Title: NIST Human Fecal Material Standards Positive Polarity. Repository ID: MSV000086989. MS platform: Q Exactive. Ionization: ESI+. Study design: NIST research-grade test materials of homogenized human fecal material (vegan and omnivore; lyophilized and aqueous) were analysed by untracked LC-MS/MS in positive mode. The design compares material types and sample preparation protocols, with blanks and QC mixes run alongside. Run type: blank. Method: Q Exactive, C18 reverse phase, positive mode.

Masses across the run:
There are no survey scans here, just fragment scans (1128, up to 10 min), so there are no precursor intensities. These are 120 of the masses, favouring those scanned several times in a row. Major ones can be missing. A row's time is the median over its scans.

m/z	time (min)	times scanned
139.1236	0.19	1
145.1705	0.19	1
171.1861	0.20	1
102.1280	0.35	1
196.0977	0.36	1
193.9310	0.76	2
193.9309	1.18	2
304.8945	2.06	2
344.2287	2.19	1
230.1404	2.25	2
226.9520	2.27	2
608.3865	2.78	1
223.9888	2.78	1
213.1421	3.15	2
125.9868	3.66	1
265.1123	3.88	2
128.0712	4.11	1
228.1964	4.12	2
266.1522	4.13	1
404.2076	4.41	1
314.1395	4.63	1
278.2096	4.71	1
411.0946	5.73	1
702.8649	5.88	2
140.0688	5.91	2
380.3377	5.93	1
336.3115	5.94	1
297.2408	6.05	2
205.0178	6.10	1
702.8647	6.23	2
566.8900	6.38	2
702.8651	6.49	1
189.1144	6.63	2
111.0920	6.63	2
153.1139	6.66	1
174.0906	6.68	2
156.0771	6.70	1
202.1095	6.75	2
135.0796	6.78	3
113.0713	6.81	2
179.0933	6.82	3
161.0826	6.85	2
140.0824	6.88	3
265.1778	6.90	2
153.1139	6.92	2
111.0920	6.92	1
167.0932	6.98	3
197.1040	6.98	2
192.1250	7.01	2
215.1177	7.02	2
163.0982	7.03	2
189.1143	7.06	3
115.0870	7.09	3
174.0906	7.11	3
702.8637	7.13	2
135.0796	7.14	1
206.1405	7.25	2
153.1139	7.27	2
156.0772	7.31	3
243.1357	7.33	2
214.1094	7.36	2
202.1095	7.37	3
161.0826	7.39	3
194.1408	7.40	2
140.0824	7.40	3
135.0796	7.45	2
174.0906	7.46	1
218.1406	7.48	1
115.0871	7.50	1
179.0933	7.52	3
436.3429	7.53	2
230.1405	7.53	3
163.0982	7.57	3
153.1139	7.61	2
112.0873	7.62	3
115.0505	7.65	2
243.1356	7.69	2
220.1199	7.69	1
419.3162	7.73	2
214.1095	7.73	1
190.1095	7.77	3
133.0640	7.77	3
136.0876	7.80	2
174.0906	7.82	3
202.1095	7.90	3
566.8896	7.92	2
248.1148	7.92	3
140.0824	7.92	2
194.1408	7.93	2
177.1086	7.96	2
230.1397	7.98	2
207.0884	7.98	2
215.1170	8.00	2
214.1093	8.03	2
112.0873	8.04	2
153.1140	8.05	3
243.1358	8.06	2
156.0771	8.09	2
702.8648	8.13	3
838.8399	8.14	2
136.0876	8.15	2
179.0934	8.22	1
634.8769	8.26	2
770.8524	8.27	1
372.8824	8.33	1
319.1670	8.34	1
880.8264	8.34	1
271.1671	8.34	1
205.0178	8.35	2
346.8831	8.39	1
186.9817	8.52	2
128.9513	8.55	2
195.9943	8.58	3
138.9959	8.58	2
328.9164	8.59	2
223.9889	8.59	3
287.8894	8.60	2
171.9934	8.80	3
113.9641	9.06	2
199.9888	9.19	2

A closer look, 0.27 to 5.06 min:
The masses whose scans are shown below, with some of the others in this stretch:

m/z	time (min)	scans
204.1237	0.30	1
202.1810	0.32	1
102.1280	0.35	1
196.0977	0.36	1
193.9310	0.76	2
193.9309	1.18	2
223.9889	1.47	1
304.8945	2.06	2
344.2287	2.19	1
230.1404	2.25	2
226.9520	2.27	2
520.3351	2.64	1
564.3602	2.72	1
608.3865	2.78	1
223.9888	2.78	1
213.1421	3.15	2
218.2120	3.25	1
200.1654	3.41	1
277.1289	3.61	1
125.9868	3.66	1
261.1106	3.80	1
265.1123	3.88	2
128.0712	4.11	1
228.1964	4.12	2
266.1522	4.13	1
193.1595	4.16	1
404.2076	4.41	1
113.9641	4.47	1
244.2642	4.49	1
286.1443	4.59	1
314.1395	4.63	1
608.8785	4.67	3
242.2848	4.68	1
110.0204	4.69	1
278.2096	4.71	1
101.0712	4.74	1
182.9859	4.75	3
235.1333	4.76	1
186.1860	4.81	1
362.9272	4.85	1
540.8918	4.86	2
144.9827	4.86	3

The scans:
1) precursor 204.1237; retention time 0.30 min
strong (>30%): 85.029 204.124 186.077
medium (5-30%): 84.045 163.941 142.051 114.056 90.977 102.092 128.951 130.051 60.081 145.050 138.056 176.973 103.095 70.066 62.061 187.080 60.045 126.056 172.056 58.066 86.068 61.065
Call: The ion is C9H18NO4+.
Assigned peaks: 204.124 = precursor; 145.050 = C6H9O4+ (loss of C3H9N); 142.051 = C6H8NO3+; 138.056 = C7H8NO2+; 130.051 = C5H8NO3+ (loss of C4H10O); 126.056 = C6H8NO2+; 114.056 = C5H8NO2+ (loss of C4H10O2); 102.092 = C5H12NO+; 85.029 = C4H5O2+; 84.045 = C4H6NO+; 70.066 = C4H8N+; 62.061 = C2H8NO+; 61.065 = C3H9O+; 60.081 = C3H10N+; 60.045 = C2H6NO+; 58.066 = C3H8N+

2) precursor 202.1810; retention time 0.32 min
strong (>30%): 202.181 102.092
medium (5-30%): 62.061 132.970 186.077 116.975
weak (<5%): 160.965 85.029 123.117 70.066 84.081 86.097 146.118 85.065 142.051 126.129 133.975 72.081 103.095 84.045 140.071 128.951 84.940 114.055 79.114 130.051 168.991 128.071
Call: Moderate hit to 4-Hydroxy-1-(2-hydroxyethyl)-2,2,6,6-tetramethylpiperidine, C1C(O)CC(C)(C)N(CCO)C1(C)C; C11H23NO2 as [M+H]+. The formula is firmer than the structure.
Assigned peaks: 202.181 = precursor; 146.118 = C7H16NO2+ (loss of C4H8); 123.117 = C9H15+; 102.092 = C5H12NO+; 85.065 = C5H9O+; 84.081 = C5H10N+; 62.061 = C2H8NO+

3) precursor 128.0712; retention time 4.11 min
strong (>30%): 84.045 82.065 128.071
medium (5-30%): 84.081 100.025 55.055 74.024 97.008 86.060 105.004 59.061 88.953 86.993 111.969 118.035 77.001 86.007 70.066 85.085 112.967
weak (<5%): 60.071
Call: The ion is C6H10NO2+. Class: Carboxylic acids and derivatives.
Assigned peaks: 128.071 = precursor; 86.060 = C4H8NO+ (loss of C2H2O); 84.081 = C5H10N+ (loss of CO2); 84.045 = C4H6NO+ (loss of C2H4O); 82.065 = C5H8N+ (loss of CH2O2); 74.024 = C2H4NO2+ (loss of C4H6); 70.066 = C4H8N+ (loss of C2H2O2); 55.055 = C4H7+ (loss of C2H3NO2)

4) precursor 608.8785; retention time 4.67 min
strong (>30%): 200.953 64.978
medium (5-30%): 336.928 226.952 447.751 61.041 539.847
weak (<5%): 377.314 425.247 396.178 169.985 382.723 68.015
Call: Likely inorganic or metal-containing ion.

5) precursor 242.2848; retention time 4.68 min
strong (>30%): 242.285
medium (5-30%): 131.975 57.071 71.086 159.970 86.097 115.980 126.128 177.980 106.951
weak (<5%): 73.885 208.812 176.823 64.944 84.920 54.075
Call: The ion is C16H36N+.

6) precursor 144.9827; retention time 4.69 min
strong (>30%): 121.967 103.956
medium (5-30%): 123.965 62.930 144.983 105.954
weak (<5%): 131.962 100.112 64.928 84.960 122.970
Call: Likely inorganic or metal-containing ion.

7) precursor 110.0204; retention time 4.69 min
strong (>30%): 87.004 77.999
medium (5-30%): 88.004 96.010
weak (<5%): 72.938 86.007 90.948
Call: Likely inorganic or metal-containing ion. This scan alone may not settle the call.

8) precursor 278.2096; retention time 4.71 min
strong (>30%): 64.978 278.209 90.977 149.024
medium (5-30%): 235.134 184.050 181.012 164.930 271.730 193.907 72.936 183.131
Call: The ion is C15H29NNaO2+. Another ion of the same compound would help confirm this. Some main peaks are unassigned, so the spectrum may be mixed.

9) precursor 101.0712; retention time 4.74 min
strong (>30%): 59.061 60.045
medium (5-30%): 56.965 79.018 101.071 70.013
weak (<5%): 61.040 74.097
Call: Tentative composition C4H9N2O+.
Assigned peaks: 101.071 = precursor; 60.045 = C2H6NO+ (loss of C2H3N); 59.061 = C2H7N2+ (loss of C2H2O)

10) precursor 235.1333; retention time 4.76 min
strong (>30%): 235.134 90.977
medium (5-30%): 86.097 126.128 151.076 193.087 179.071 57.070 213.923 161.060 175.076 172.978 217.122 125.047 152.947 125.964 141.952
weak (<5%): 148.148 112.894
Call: Neutral losses: H2O to 217.122, C3H6 to 193.087, C4H8 to 179.071. Fragments with one fitting formula: 126.128 C8H16N+, 86.097 C5H12N+, 57.070 C4H9+. Possible markers: 86.097 (leucine or isoleucine immonium). Formula: undetermined. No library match.

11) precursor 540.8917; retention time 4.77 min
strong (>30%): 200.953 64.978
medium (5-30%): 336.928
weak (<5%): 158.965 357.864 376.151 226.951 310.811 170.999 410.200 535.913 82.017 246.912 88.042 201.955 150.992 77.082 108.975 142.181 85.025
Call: Likely inorganic or metal-containing ion.

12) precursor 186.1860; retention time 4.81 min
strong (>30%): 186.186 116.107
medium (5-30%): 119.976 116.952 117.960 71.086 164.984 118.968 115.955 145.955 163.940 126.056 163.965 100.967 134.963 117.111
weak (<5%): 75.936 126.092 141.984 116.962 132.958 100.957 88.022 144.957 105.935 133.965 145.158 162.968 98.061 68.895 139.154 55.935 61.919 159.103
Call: C11H24NO+; most likely C11H23NO as [M+H]+. No structure assigned.

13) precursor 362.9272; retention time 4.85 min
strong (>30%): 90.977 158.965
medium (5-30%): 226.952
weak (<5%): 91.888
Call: Likely salt cluster ion.

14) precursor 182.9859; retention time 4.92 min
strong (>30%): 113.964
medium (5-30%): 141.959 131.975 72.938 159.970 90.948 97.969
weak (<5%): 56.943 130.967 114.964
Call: Likely inorganic or metal-containing ion.

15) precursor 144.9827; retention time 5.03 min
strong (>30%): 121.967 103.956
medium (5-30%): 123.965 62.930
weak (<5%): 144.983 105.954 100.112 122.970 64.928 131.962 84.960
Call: Likely inorganic or metal-containing ion.

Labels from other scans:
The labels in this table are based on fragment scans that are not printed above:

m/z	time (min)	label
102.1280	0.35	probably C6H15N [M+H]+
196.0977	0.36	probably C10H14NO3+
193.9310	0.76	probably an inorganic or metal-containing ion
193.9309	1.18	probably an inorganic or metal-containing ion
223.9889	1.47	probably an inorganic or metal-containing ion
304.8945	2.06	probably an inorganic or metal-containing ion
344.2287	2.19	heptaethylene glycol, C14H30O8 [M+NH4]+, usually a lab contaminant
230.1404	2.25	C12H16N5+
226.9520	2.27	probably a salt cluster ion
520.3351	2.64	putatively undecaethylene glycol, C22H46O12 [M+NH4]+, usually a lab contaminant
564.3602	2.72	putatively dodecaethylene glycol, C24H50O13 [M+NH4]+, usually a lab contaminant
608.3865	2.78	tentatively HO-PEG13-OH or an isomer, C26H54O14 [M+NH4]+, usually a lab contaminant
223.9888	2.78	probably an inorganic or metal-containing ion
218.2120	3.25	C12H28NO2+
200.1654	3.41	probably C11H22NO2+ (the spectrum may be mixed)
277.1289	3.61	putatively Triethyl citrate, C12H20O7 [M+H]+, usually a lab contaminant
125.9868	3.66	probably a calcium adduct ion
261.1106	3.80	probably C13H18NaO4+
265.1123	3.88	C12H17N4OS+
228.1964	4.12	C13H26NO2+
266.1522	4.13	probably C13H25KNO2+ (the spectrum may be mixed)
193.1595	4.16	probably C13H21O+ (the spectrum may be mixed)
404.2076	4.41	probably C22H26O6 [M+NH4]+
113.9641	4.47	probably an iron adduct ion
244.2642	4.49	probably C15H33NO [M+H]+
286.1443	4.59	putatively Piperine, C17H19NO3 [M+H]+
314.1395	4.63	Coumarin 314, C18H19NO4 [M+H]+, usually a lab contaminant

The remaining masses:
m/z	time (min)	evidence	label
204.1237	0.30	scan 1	C9H18NO4+
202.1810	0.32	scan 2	tentatively 4-Hydroxy-1-(2-hydroxyethyl)-2,2,6,6-tetramethylpiperidine or an isomer, C11H23NO2 [M+H]+, usually a lab contaminant
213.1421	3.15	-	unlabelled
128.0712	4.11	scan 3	C6H10NO2+
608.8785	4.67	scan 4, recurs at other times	probably an inorganic or metal-containing ion (perhaps background, or a peak's tail)
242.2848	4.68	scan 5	probably C16H36N+
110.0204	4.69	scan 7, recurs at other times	probably an inorganic or metal-containing ion (perhaps background, or a peak's tail)
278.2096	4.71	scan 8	probably C15H29NNaO2+ (the spectrum may be mixed)
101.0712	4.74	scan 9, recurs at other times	tentatively C4H9N2O+ (perhaps background, or a peak's tail)
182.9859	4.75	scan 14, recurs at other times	probably an inorganic or metal-containing ion (perhaps background, or a peak's tail)
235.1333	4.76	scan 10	unlabelled
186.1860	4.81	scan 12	probably C11H23NO [M+H]+
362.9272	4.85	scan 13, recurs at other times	probably a salt cluster ion (perhaps background, or a peak's tail)
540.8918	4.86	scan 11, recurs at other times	probably an inorganic or metal-containing ion (perhaps background, or a peak's tail)
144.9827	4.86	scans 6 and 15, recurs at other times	probably an inorganic or metal-containing ion (perhaps background, or a peak's tail)